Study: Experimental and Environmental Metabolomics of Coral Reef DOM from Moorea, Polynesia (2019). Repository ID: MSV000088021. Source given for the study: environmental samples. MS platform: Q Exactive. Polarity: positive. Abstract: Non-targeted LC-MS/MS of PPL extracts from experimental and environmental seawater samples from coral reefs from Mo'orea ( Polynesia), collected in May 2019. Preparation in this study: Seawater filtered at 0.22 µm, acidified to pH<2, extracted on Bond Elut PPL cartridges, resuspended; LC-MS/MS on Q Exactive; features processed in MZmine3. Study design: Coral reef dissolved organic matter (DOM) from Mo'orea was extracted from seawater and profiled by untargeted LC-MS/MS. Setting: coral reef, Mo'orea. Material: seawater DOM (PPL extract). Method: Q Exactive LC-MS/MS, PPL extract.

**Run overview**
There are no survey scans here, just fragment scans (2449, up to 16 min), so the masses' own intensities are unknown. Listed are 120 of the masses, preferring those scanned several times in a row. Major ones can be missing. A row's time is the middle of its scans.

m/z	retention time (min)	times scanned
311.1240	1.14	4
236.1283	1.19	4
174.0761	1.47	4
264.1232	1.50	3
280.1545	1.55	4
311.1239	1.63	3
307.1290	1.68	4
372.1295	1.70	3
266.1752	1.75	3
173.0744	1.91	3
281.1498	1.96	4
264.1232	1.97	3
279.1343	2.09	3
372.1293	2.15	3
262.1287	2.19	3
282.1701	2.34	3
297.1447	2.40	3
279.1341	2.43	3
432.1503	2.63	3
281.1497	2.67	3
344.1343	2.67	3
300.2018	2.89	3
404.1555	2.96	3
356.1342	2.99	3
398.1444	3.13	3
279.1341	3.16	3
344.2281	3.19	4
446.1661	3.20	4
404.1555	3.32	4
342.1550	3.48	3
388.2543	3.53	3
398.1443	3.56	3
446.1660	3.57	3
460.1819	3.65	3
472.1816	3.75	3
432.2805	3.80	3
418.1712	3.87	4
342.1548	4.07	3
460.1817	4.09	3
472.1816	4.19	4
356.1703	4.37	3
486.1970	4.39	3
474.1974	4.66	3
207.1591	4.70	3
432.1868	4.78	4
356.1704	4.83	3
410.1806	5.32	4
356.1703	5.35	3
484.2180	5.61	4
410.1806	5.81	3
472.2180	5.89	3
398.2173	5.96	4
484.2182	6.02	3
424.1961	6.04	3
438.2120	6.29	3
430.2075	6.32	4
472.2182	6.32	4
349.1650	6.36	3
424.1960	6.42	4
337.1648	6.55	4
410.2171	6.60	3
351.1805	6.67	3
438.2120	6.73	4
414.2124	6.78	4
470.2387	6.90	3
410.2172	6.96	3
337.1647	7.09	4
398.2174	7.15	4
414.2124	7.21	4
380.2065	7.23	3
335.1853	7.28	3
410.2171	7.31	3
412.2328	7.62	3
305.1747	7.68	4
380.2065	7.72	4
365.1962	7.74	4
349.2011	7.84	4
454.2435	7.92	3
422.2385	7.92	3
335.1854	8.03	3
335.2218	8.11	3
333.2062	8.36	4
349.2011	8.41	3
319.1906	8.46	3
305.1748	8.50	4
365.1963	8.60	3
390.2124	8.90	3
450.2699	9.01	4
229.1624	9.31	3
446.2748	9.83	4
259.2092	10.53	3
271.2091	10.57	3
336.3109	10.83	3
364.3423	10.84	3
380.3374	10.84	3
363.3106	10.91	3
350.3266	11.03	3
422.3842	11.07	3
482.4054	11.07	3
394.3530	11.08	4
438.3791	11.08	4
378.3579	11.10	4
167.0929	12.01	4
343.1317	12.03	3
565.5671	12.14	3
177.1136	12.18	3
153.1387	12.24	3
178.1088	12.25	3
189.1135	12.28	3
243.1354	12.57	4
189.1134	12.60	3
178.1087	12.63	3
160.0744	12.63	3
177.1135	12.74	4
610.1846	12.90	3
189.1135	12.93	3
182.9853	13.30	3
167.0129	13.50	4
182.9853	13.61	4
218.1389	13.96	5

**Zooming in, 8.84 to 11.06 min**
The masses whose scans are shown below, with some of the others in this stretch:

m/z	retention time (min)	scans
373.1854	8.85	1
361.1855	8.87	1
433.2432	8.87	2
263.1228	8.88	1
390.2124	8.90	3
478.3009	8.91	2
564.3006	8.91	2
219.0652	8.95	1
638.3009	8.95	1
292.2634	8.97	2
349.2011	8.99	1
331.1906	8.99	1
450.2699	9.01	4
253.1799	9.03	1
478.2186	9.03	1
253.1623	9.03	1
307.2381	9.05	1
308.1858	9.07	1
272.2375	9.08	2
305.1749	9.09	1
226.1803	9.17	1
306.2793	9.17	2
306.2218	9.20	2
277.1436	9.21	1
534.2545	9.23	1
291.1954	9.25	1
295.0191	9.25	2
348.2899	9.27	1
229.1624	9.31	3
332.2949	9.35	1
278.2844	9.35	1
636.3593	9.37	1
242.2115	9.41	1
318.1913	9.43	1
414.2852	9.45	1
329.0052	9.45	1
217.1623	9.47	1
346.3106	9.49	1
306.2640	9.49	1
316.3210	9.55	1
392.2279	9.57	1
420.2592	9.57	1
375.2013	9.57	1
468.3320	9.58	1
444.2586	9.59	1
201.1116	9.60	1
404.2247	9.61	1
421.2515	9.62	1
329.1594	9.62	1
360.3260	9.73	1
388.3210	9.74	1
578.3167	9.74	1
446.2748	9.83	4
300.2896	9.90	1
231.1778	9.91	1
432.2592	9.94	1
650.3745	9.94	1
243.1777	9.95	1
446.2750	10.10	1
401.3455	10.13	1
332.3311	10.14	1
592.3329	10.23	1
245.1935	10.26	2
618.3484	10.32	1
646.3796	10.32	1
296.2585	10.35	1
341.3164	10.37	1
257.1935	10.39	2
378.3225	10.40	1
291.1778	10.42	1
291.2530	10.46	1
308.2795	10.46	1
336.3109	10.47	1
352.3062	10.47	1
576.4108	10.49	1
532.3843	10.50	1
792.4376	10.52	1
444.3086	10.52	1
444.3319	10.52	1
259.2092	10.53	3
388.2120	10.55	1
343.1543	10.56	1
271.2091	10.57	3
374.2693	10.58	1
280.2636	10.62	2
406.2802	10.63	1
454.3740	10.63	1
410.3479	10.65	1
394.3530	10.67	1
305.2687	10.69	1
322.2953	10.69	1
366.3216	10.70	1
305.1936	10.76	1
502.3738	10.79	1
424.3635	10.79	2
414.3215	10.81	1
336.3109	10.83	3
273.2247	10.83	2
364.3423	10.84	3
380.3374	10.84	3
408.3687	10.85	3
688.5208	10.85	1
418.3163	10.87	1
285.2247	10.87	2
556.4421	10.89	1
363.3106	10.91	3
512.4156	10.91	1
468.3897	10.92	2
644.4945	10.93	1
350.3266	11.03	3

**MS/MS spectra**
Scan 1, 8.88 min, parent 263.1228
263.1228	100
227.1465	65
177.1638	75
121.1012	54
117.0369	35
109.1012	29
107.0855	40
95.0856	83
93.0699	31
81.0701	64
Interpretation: Best ion formula, uncertain: C13H24ClOS+. Confidence 0.53.
Fragment ions:
  263.1228: precursor
  227.1465: C13H23OS+
  177.1638: C13H21+
  121.1012: C9H13+
  117.0369: C5H9OS+
  109.1012: C8H13+
  107.0855: C8H11+
  95.0856: C7H11+
  93.0699: C7H9+
  81.0701: C6H9+

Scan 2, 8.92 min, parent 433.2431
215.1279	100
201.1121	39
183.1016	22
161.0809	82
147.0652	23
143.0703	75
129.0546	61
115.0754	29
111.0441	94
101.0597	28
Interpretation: C21H37O9+; most likely C21H36O9 as [M+H]+. No structure assigned. Confidence 0.75.
Fragment ions:
  215.1279: C11H19O4+
  201.1121: C10H17O4+
  183.1016: C10H15O3+
  161.0809: C7H13O4+
  147.0652: C6H11O4+
  143.0703: C7H11O3+
  129.0546: C6H9O3+
  115.0754: C6H11O2+
  111.0441: C6H7O2+
  101.0597: C5H9O2+

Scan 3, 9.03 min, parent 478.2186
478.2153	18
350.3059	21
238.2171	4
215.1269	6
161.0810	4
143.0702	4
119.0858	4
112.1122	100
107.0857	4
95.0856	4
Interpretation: Best ion formula, uncertain: C26H33NNaO6+. Another ion of the same compound would help confirm this. Confidence 0.60.
Fragment ions:
  478.2153: precursor
  215.1269: C11H19O4+
  112.1122: C7H14N+
  107.0857: C8H11+

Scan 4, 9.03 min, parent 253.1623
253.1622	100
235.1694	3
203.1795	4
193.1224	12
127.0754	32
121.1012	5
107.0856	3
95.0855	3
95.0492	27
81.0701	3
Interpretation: By mass alone: 121.1012 C9H13+, 107.0856 C8H11+, 95.0855 C7H11+, 95.0492 C6H7O+, 81.0701 C6H9+.

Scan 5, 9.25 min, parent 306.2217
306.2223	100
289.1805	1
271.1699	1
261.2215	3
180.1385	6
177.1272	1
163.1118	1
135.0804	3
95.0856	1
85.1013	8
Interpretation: By mass alone: 95.0856 C7H11+, 85.1013 C6H13+.

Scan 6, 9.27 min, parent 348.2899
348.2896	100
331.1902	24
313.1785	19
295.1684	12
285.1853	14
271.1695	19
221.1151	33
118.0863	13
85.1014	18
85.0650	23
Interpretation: Composition C22H38NO2+; not identified further. Confidence 0.98. Likely class: Benzene and substituted derivatives. A better scan would help confirm this.
Fragment ions:
  348.2896: precursor
  118.0863: C5H12NO2+
  85.1014: C6H13+
  85.0650: C5H9O+

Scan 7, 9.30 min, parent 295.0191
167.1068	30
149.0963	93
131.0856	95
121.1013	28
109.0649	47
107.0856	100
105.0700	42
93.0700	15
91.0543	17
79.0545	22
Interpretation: By mass alone: 93.0700 C7H9+, 91.0543 C7H7+, 79.0545 C6H7+. Often a marker: 91.0543 (benzyl or tropylium); isomers are possible.

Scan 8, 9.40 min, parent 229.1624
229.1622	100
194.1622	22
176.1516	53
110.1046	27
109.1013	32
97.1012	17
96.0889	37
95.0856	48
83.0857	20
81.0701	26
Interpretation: Best ion formula, uncertain: C13H25OS+.

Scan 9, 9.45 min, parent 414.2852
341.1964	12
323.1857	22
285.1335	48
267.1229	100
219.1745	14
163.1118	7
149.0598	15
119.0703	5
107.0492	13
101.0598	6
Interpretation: Composition C22H40NO6+; not identified further. Much of the strong signal is not assigned to this ion.

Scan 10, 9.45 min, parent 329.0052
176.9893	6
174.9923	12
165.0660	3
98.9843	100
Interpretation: Best ion formula, uncertain: C9H19Cl3O4P+. The selected precursor is its M+2 isotope peak. Confidence 0.67.

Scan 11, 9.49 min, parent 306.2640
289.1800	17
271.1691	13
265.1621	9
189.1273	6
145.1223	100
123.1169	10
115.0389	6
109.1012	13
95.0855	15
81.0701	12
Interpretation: Best ion formula, uncertain: C16H36NO4+. Confidence 0.67.
Fragment ions:
  145.1223: C8H17O2+
  123.1169: C9H15+
  115.0389: C5H7O3+
  109.1012: C8H13+
  95.0855: C7H11+
  81.0701: C6H9+

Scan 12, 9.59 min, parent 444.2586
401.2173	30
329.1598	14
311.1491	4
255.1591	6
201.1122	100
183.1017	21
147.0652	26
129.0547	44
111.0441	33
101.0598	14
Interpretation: Best ion formula, uncertain: C20H39NNaO8+. Another ion of the same compound would help confirm this. Confidence 0.66.
Fragment ions:
  255.1591: C14H23O4+
  201.1122: C10H17O4+
  183.1017: C10H15O3+
  147.0652: C6H11O4+
  129.0547: C6H9O3+
  111.0441: C6H7O2+
  101.0598: C5H9O2+

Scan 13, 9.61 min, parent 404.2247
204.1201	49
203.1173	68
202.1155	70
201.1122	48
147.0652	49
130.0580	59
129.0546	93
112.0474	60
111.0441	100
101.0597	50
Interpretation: By mass alone: 147.0652 C6H11O4+, 129.0546 C6H9O3+, 111.0441 C6H7O2+, 101.0597 C5H9O2+.

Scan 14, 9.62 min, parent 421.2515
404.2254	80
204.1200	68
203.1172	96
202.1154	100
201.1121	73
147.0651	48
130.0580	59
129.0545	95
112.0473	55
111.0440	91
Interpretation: Likely magnesium adduct ion: MgC18H39NO8+. Confidence 0.69.

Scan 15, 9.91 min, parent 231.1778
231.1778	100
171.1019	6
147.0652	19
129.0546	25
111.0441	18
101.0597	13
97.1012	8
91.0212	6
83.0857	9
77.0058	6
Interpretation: Composition C13H27OS+; not identified further. A better scan would help confirm this.

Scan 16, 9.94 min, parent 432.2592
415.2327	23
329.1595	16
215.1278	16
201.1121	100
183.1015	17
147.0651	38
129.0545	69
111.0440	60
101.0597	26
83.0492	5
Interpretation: C21H38NO8+; most likely C21H34O8 as [M+NH4]+. No structure assigned. Confidence 0.99.
Fragment ions:
  415.2327: C21H35O8+
  329.1595: C16H25O7+
  215.1278: C11H19O4+
  201.1121: C10H17O4+
  183.1015: C10H15O3+
  147.0651: C6H11O4+
  129.0545: C6H9O3+
  111.0440: C6H7O2+
  101.0597: C5H9O2+
  83.0492: C5H7O+

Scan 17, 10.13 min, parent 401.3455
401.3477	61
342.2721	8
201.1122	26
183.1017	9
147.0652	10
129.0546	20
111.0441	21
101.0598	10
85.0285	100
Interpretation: Best ion formula, uncertain: C23H46NO4+. The selected precursor is its M+1 isotope peak. Confidence 0.88.

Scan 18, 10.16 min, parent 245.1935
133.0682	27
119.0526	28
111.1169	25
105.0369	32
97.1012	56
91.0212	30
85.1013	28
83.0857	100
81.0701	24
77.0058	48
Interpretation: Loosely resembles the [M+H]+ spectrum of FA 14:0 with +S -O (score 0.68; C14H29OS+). Candidate ion formulas, none certain: C14H29OS+, score 0.66. Top candidate: [M+H]+ of C14H28OS. Under C14H29OS+: fragment formulas: 133.0682 C6H13OS+, 119.0526 C5H11OS+, 111.1169 C8H15+, 105.0369 C4H9OS+, 97.1012 C7H13+, 91.0212 C3H7OS+, 85.1013 C6H13+, 83.0857 C6H11+, 81.0701 C6H9+, 77.0058 C2H5OS+.

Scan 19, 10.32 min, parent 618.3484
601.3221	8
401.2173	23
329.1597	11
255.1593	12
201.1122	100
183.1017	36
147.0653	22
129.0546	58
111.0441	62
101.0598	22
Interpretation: Likely (AA-BD)3 cyclic, O=C1CCCCC(=O)OCCCCOC(=O)CCCCC(=O)OCCCCOC(=O)CCCCC(=O)OCCCCO1 (C30H48O12, [M+NH4]+). Confidence 0.82.
Structure candidates for C30H48O12 [M+NH4]+, most likely first:
  82% (AA-BD)3 cyclic, O=C1CCCCC(=O)OCCCCOC(=O)CCCCC(=O)OCCCCOC(=O)CCCCC(=O)OCCCCO1
  18% something else
Fragment ions:
  601.3221: C30H49O12+
  401.2173: C20H33O8+
  329.1597: C16H25O7+
  255.1593: C14H23O4+
  201.1122: C10H17O4+
  183.1017: C10H15O3+
  147.0653: C6H11O4+
  129.0546: C6H9O3+
  111.0441: C6H7O2+
  101.0598: C5H9O2+

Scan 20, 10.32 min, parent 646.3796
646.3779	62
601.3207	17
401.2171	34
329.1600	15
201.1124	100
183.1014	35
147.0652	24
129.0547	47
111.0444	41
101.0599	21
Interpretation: C32H56NO12+; most likely C32H52O12 as [M+NH4]+. No structure assigned. Confidence 0.84.
Fragment ions:
  646.3779: precursor
  601.3207: C30H49O12+
  401.2171: C20H33O8+
  329.1600: C16H25O7+
  201.1124: C10H17O4+
  183.1014: C10H15O3+
  147.0652: C6H11O4+
  129.0547: C6H9O3+
  111.0444: C6H7O2+
  101.0599: C5H9O2+

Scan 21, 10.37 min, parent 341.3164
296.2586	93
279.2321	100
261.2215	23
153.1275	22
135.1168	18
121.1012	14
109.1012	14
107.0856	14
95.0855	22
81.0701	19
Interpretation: Best ion formula, uncertain: C20H41N2O2+. Another ion of the same compound would help confirm this. Confidence 0.59.
Fragment ions:
  296.2586: C18H34NO2+
  153.1275: C10H17O+
  135.1168: C10H15+
  121.1012: C9H13+
  109.1012: C8H13+
  107.0856: C8H11+
  95.0855: C7H11+
  81.0701: C6H9+

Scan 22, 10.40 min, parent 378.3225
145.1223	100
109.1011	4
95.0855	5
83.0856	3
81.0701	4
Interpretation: Candidate ion formulas, none certain: C20H44NO5+, score 0.61. Under C20H44NO5+: peaks explained: 145.1223 C8H17O2+, 109.1011 C8H13+, 95.0855 C7H11+.

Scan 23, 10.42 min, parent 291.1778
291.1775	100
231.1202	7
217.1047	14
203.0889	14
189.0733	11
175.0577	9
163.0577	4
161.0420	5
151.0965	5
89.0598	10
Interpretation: Best ion formula, uncertain: C18H27OS+. Confidence 0.90.
Fragment ions:
  291.1775: precursor
  231.1202: C15H19S+
  217.1047: C14H17S+
  203.0889: C13H15S+
  189.0733: C12H13S+
  175.0577: C11H11S+
  163.0577: C10H11S+
  161.0420: C10H9S+

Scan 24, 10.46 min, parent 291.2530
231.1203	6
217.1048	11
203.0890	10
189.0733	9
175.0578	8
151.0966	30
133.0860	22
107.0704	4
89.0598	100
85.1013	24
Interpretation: [M+H]+ of C16H34O4; a weak lead is 2-[2-(2-decoxyethoxy)ethoxy]ethanol, CCCCCCCCCCOCCOCCOCCO or something close to it. Confidence 0.55.
Fragment ions:
  151.0966: C6H15O4+
  107.0704: C4H11O3+
  85.1013: C6H13+

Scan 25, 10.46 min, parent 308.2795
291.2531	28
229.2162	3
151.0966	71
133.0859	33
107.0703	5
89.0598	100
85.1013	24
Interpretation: Elutes with scan 24, and together they fit one molecule, C16H34O4, as [M+H]+ there and [M+NH4]+ here. [M+NH4]+ of C16H34O4; a weak lead is 2-[2-(2-decoxyethoxy)ethoxy]ethanol, CCCCCCCCCCOCCOCCOCCO or something close to it. Confidence 0.56. Likely class: Organooxygen compounds.
Fragment ions:
  291.2531: C16H35O4+
  151.0966: C6H15O4+
  107.0703: C4H11O3+
  85.1013: C6H13+

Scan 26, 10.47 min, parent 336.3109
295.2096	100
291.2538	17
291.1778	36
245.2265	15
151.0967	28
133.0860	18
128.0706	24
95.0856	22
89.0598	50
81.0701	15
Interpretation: Composition C18H42NO4+; not identified further.

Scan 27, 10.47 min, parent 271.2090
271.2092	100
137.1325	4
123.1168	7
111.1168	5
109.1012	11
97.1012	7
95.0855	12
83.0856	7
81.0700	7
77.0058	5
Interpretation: C16H31OS+; most likely C16H30OS as [M+H]+. No structure assigned. Confidence 0.88.
Fragment ions:
  271.2092: precursor
  137.1325: C10H17+
  123.1168: C9H15+
  111.1168: C8H15+
  109.1012: C8H13+
  97.1012: C7H13+
  95.0855: C7H11+
  83.0856: C6H11+
  81.0700: C6H9+
  77.0058: C2H5OS+

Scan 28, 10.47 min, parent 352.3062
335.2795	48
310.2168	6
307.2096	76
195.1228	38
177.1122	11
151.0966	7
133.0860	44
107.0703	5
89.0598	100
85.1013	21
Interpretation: Mass differences fit NH3 to 335.2795. By mass alone: 151.0966 C6H15O4+, 133.0860 C6H13O3+, 107.0703 C4H11O3+, 89.0598 C4H9O2+, 85.1013 C6H13+. Often a marker: 133.0860 (polyethylene glycol unit), 89.0598 (polyethylene glycol unit); isomers are possible.

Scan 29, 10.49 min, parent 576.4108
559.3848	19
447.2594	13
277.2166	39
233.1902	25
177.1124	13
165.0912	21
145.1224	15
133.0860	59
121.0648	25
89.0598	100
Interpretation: [M+NH4]+ of C30H54O9; best candidate, uncertain: Anapoe-X-114, CC(C)(C)CC(C)(C)c1ccc(OCCOCCOCCOCCOCCOCCOCCOCCO)cc1. Confidence 0.52.
Structure candidates for C30H54O9 [M+NH4]+, most likely first:
  52% Anapoe-X-114, CC(C)(C)CC(C)(C)c1ccc(OCCOCCOCCOCCOCCOCCOCCOCCO)cc1
  11% CCCCCCCCc1ccc(OCCOCCOCCOCCOCCOCCOCCOCCO)cc1
  37% something else
Fragment ions:
  559.3848: C30H55O9+
  447.2594: C22H39O9+
  277.2166: C18H29O2+
  233.1902: C16H25O+
  177.1124: C8H17O4+
  165.0912: C10H13O2+
  145.1224: C8H17O2+
  133.0860: C6H13O3+
  121.0648: C8H9O+
  89.0598: C4H9O2+

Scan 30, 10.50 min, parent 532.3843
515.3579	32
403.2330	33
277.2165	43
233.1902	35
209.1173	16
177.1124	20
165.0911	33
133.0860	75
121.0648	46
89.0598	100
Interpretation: Likely CC(C)(C)CC(C)(C)c1ccc(OCCOCCOCCOCCOCCOCCOCCO)cc1 (C28H50O8, [M+NH4]+). Confidence 0.74.
Structure candidates for C28H50O8 [M+NH4]+, most likely first:
  74% CC(C)(C)CC(C)(C)c1ccc(OCCOCCOCCOCCOCCOCCOCCO)cc1
  26% something else
Fragment ions:
  515.3579: C28H51O8+
  403.2330: C20H35O8+
  277.2165: C18H29O2+
  233.1902: C16H25O+
  209.1173: C12H17O3+
  165.0911: C10H13O2+
  121.0648: C8H9O+

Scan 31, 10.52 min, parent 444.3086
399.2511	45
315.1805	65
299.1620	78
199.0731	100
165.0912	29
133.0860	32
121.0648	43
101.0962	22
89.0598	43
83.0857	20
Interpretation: Best ion formula, uncertain: C20H47NO7P+. A better scan would help confirm this. Confidence 0.83.
Fragment ions:
  399.2511: C18H40O7P+
  299.1620: C12H28O6P+
  199.0731: C6H16O5P+
  165.0912: C10H13O2+
  133.0860: C6H13O3+
  121.0648: C8H9O+
  101.0962: C6H13O+
  89.0598: C4H9O2+
  83.0857: C6H11+

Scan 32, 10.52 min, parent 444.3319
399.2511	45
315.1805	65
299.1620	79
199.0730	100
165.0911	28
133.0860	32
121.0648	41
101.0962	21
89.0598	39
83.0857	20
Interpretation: Composition C24H46NO6+; not identified further. Confidence 1.00.
Fragment ions:
  315.1805: C16H27O6+
  165.0911: C10H13O2+
  121.0648: C8H9O+
  101.0962: C6H13O+
  83.0857: C6H11+

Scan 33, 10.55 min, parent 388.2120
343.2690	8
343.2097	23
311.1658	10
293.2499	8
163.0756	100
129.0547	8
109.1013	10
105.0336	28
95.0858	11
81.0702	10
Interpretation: C22H30NO5+; most likely C22H26O5 as [M+NH4]+. No structure assigned. Confidence 0.85.
Fragment ions:
  163.0756: C10H11O2+
  129.0547: C6H9O3+
  109.1013: C8H13+
  105.0336: C7H5O+
  95.0858: C7H11+
  81.0702: C6H9+

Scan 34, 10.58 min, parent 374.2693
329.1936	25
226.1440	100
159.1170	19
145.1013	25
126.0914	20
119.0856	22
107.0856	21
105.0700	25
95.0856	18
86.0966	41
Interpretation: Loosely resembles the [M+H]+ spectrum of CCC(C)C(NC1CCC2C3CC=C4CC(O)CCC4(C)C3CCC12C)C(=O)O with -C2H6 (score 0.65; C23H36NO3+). Candidate ion formulas, none certain: C23H36NO3+, score 0.86. Top candidate: [M+H]+ of C23H35NO3. Under C23H36NO3+: fragments: 226.1440 C12H20NO3+, 159.1170 C12H15+, 145.1013 C11H13+, 126.0914 C7H12NO+, 119.0856 C9H11+, 107.0856 C8H11+, 105.0700 C8H9+, 95.0856 C7H11+, 86.0966 C5H12N+.

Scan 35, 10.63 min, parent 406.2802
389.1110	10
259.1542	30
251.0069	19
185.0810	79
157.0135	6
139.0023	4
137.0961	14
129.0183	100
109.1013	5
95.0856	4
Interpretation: [M+NH4]+ of C20H36O7; a weak lead is CCCCCCOC(=O)C(O)(CC(=O)OCCCC)CC(=O)OCCCC or something close to it. Confidence 0.53. Likely class: Carboxylic acids and derivatives.
Structure candidates for C20H36O7 [M+NH4]+, most likely first:
  25% CCCCCCOC(=O)C(O)(CC(=O)OCCCC)CC(=O)OCCCC
  10% CCCCCCOC(=O)CC(O)(CC(=O)OCCCC)C(=O)OCCCC (in silico)
  65% something else
Fragment ions:
  259.1542: C13H23O5+
  185.0810: C9H13O4+
  157.0135: C6H5O5+
  137.0961: C9H13O+
  129.0183: C5H5O4+
  109.1013: C8H13+

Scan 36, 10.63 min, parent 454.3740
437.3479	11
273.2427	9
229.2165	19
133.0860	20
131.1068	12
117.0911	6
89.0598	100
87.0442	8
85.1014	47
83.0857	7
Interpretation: [M+NH4]+ of C23H48O7; a weak lead is CCCCCCCCCCCOCCOCCOCCOCCOCCOCCO or something close to it. Confidence 0.51. Likely class: Organooxygen compounds.
Fragment ions:
  437.3479: C23H49O7+
  229.2165: C14H29O2+
  133.0860: C6H13O3+
  131.1068: C7H15O2+
  117.0911: C6H13O2+
  89.0598: C4H9O2+
  87.0442: C4H7O2+
  85.1014: C6H13+
  83.0857: C6H11+

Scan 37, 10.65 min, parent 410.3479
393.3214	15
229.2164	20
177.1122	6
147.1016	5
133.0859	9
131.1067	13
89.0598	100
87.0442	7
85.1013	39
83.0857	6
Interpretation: [M+NH4]+ of C21H44O6; a weak lead is 2-[2-[2-[2-(2-undecoxyethoxy)ethoxy]ethoxy]ethoxy]ethanol, CCCCCCCCCCCOCCOCCOCCOCCOCCO or something close to it. Confidence 0.51.
Fragment ions:
  393.3214: C21H45O6+
  147.1016: C7H15O3+
  131.1067: C7H15O2+
  87.0442: C4H7O2+
  85.1013: C6H13+
  83.0857: C6H11+

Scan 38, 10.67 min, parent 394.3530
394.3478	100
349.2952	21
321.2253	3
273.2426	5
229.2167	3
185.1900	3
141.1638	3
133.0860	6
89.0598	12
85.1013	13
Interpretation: Mass differences fit C2H7N to 349.2952. By mass alone: 141.1638 C10H21+, 133.0860 C6H13O3+, 89.0598 C4H9O2+, 85.1013 C6H13+. Often a marker: 133.0860 (polyethylene glycol unit), 89.0598 (polyethylene glycol unit); isomers are possible.

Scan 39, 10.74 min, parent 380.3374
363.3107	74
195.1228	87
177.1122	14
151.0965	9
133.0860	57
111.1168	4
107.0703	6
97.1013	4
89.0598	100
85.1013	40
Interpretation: Likely 3,6,9,12-Tetraoxatetracosan-1-ol, CCCCCCCCCCCCOCCOCCOCCOCCO or a close isomer (C20H42O5, [M+NH4]+). Confidence 0.83. Likely class: Organooxygen compounds.
Fragment ions:
  363.3107: C20H43O5+
  195.1228: C8H19O5+
  151.0965: C6H15O4+
  111.1168: C8H15+
  107.0703: C4H11O3+
  97.1013: C7H13+
  85.1013: C6H13+

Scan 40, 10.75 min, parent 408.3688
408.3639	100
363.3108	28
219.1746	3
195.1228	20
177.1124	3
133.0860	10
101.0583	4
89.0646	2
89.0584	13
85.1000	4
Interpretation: Mass differences fit C2H7N to 363.3108. By mass alone: 133.0860 C6H13O3+. Often a marker: 133.0860 (polyethylene glycol unit); isomers are possible.

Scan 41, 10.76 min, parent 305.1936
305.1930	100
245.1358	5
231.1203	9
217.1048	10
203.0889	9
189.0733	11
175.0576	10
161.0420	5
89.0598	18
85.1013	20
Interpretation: Best ion formula, uncertain: C19H29OS+. A better scan would help confirm this. Confidence 0.81.
Fragment ions:
  305.1930: precursor
  245.1358: C16H21S+
  231.1203: C15H19S+
  217.1048: C14H17S+
  203.0889: C13H15S+
  189.0733: C12H13S+
  175.0576: C11H11S+
  161.0420: C10H9S+
  85.1013: C6H13+

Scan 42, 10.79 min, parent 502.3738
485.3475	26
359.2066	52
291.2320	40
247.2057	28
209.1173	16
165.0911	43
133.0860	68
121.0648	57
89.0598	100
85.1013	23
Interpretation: C27H52NO7+; most likely C27H48O7 as [M+NH4]+. No structure assigned. Confidence 1.00.
Structure candidates for C27H48O7 [M+NH4]+, most likely first:
  21% CCCCCCC(C)(C)c1ccc(OCCOCCOCCOCCOCCOCCO)cc1
  14% CCCCCCCCCc1ccc(OCCOCCOCCOCCOCCOCCO)cc1
  65% something else
Fragment ions:
  485.3475: C27H49O7+
  359.2066: C18H31O7+
  247.2057: C17H27O+
  209.1173: C12H17O3+
  165.0911: C10H13O2+
  121.0648: C8H9O+
  85.1013: C6H13+

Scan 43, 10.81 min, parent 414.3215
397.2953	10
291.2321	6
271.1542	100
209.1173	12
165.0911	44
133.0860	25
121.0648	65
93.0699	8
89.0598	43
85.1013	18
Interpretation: C23H44NO5+; most likely C23H40O5 as [M+NH4]+. No structure assigned. Confidence 1.00.
Fragment ions:
  397.2953: C23H41O5+
  271.1542: C14H23O5+
  209.1173: C12H17O3+
  165.0911: C10H13O2+
  121.0648: C8H9O+
  93.0699: C7H9+
  85.1013: C6H13+

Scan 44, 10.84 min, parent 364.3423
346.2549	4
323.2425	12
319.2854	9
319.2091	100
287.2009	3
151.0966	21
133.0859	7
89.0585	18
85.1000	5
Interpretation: Best ion formula, uncertain: C20H46NO4+. A better scan would help confirm this.

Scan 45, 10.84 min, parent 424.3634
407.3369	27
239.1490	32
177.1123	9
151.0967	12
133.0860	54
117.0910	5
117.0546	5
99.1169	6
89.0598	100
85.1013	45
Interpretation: Likely Laureth-5, CCCCCCCCCCCCOCCOCCOCCOCCOCCO or a close isomer (C22H46O6, [M+NH4]+). Confidence 0.81.
Fragment ions:
  407.3369: C22H47O6+
  239.1490: C10H23O6+
  151.0967: C6H15O4+
  117.0910: C6H13O2+
  117.0546: C5H9O3+
  99.1169: C7H15+
  85.1013: C6H13+

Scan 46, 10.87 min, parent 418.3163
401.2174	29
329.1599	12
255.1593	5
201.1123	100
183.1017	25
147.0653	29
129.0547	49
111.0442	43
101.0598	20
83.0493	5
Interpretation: C22H44NO6+; most likely C22H40O6 as [M+NH4]+. No structure assigned. Confidence 0.80. Likely class: Fatty Acyls.
Fragment ions:
  201.1123: C10H17O4+
  183.1017: C10H15O3+
  147.0653: C6H11O4+
  129.0547: C6H9O3+
  111.0442: C6H7O2+
  101.0598: C5H9O2+
  83.0493: C5H7O+

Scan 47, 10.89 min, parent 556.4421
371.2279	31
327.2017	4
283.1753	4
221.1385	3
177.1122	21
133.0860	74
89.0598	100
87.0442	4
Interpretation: Likely Octaethylene glycol monododecyl ether, CCCCCCCCCCCCOCCOCCOCCOCCOCCOCCOCCOCCO or a close isomer (C28H58O9, [M+NH4]+). Confidence 0.75.
Fragment ions:
  371.2279: C16H35O9+
  283.1753: C12H27O7+
  177.1122: C8H17O4+
  133.0860: C6H13O3+
  89.0598: C4H9O2+
  87.0442: C4H7O2+

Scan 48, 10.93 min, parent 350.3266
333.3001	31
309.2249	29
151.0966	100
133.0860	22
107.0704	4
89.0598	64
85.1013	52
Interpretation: [M+NH4]+ of C19H40O4; a weak lead is 2-[2-(2-tridecoxyethoxy)ethoxy]ethanol, CCCCCCCCCCCCCOCCOCCOCCO or something close to it. Confidence 0.56.
Fragment ions:
  333.3001: C19H41O4+
  151.0966: C6H15O4+
  85.1013: C6H13+

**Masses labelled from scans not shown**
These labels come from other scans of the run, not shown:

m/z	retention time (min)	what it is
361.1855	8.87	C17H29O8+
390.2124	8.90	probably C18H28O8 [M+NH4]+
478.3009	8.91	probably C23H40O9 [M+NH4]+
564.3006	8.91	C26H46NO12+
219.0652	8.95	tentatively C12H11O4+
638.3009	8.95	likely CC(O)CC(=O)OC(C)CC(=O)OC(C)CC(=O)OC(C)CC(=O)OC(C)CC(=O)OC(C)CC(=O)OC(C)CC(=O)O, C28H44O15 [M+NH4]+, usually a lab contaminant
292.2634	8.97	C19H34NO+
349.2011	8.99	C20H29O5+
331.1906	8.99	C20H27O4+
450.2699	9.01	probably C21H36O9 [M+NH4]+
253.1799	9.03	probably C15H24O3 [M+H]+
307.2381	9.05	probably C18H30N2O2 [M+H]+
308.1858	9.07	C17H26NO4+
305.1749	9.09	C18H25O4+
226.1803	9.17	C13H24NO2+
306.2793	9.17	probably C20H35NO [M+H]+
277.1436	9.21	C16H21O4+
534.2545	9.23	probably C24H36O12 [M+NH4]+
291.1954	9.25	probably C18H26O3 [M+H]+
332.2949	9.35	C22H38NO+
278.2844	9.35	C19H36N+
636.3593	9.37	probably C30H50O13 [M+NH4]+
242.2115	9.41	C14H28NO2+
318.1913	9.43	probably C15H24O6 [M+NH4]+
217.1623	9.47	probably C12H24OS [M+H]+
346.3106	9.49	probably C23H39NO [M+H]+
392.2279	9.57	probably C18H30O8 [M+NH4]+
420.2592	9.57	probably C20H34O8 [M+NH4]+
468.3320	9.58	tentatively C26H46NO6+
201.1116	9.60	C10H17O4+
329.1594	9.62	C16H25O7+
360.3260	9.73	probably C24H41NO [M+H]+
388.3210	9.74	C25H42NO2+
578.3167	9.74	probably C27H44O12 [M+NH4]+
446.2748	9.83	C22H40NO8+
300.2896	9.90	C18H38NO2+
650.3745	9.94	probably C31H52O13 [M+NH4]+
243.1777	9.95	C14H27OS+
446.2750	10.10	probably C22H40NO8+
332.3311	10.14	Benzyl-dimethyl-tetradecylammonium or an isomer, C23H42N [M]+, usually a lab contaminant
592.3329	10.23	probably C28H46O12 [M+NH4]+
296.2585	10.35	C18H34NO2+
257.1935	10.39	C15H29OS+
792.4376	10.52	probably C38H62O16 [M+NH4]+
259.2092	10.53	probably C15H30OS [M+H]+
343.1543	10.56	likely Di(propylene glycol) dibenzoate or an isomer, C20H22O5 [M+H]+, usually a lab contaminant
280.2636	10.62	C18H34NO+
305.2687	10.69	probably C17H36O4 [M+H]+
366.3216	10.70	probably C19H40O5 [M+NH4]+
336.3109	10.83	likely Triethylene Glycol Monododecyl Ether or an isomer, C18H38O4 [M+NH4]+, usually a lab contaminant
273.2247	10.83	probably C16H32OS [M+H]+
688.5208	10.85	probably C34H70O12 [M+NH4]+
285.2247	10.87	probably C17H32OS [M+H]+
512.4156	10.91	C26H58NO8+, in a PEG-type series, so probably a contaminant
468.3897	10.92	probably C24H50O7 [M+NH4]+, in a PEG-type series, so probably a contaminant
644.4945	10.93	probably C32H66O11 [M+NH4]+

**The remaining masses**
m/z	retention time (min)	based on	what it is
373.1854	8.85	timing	probably [M+H]+ of the molecule that gives 390.2124 (C18H28O8)
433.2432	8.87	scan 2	probably C21H36O9 [M+H]+
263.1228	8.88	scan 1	tentatively C13H24ClOS+
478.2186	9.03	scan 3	tentatively C26H33NNaO6+
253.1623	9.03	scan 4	unlabelled
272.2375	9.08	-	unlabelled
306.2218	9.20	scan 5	unlabelled
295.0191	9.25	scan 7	unlabelled
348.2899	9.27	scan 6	probably C22H38NO2+
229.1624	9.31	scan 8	tentatively C13H25OS+
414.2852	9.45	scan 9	probably C22H40NO6+ (the spectrum may be mixed)
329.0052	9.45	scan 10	perhaps an isotope peak of C9H19Cl3O4P+
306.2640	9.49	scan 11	tentatively C16H36NO4+
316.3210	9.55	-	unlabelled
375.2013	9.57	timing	probably [M+H]+ of the molecule that gives 392.2279 (C18H30O8)
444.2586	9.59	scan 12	tentatively C20H39NNaO8+
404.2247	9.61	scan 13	unlabelled
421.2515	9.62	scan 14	probably a magnesium adduct ion
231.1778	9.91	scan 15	probably C13H27OS+
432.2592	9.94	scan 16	probably C21H34O8 [M+NH4]+
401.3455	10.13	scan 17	perhaps an isotope peak of C23H46NO4+
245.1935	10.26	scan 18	unlabelled
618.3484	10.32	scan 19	likely (AA-BD)3 cyclic, C30H48O12 [M+NH4]+, usually a lab contaminant
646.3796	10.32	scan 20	probably C32H52O12 [M+NH4]+
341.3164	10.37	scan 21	tentatively C20H41N2O2+
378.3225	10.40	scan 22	unlabelled
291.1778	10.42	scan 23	tentatively C18H27OS+
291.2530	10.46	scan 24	tentatively 2-[2-(2-decoxyethoxy)ethoxy]ethanol or an isomer, C16H34O4 [M+H]+, usually a lab contaminant
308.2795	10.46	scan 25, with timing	probably [M+NH4]+ of the molecule that gives 291.2530 (tentatively 2-[2-(2-decoxyethoxy)ethoxy]ethanol or an isomer), usually a lab contaminant
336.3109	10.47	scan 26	probably C18H42NO4+, in a PEG-type series, so probably a contaminant
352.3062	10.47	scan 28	unlabelled
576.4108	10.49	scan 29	tentatively Anapoe-X-114, C30H54O9 [M+NH4]+, usually a lab contaminant
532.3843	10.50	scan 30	likely CC(C)(C)CC(C)(C)c1ccc(OCCOCCOCCOCCOCCOCCOCCO)cc1, C28H50O8 [M+NH4]+, usually a lab contaminant
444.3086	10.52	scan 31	tentatively C20H47NO7P+
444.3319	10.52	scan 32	C24H46NO6+
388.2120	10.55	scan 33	probably C22H26O5 [M+NH4]+
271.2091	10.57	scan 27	probably C16H30OS [M+H]+
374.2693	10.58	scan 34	unlabelled
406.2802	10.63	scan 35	tentatively CCCCCCOC(=O)C(O)(CC(=O)OCCCC)CC(=O)OCCCC or an isomer, C20H36O7 [M+NH4]+, usually a lab contaminant
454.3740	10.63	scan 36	tentatively CCCCCCCCCCCOCCOCCOCCOCCOCCOCCO or an isomer, C23H48O7 [M+NH4]+, usually a lab contaminant
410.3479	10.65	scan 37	tentatively 2-[2-[2-[2-(2-undecoxyethoxy)ethoxy]ethoxy]ethoxy]ethanol or an isomer, C21H44O6 [M+NH4]+, usually a lab contaminant
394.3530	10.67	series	likely an ethoxylated polymer, one of a series 44.026 Da apart in neutral mass
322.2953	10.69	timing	probably [M+NH4]+ of the molecule that gives 305.2687 (C17H36O4)
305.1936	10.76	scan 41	tentatively C19H29OS+
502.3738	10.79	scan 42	probably C27H48O7 [M+NH4]+
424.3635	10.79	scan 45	likely Laureth-5 or an isomer, C22H46O6 [M+NH4]+, usually a lab contaminant
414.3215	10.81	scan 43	probably C23H40O5 [M+NH4]+
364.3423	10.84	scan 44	tentatively C20H46NO4+, in a PEG-type series, so probably a contaminant
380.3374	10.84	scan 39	likely 3,6,9,12-Tetraoxatetracosan-1-ol or an isomer, C20H42O5 [M+NH4]+, usually a lab contaminant
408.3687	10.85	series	likely an ethoxylated polymer, one of a series 44.026 Da apart in neutral mass
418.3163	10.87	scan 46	probably C22H40O6 [M+NH4]+
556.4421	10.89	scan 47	likely Octaethylene glycol monododecyl ether or an isomer, C28H58O9 [M+NH4]+, usually a lab contaminant
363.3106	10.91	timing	probably [M+H]+ of the molecule that gives 380.3374 (likely 3,6,9,12-Tetraoxatetracosan-1-ol or an isomer), usually a lab contaminant
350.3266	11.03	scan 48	tentatively 2-[2-(2-tridecoxyethoxy)ethoxy]ethanol or an isomer, C19H40O4 [M+NH4]+, usually a lab contaminant

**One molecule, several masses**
- At 8.90 min, 2 masses probably come from one molecule, C18H28O8: 390.2124 [M+NH4]+ and 373.1854 [M+H]+.
- At 9.57 min, 2 masses probably come from one molecule, C18H30O8: 392.2279 [M+NH4]+ and 375.2013 [M+H]+.
- At 10.46 min, 2 masses probably come from one molecule, tentatively 2-[2-(2-decoxyethoxy)ethoxy]ethanol or an isomer (C16H34O4), usually a lab contaminant: 291.2530 [M+H]+ and 308.2795 [M+NH4]+.
- At 10.69 min, 2 masses probably come from one molecule, C17H36O4: 305.2687 [M+H]+ and 322.2953 [M+NH4]+.
- At 10.84 min, 2 masses probably come from one molecule, likely 3,6,9,12-Tetraoxatetracosan-1-ol or an isomer (C20H42O5), usually a lab contaminant: 380.3374 [M+NH4]+ and 363.3106 [M+H]+.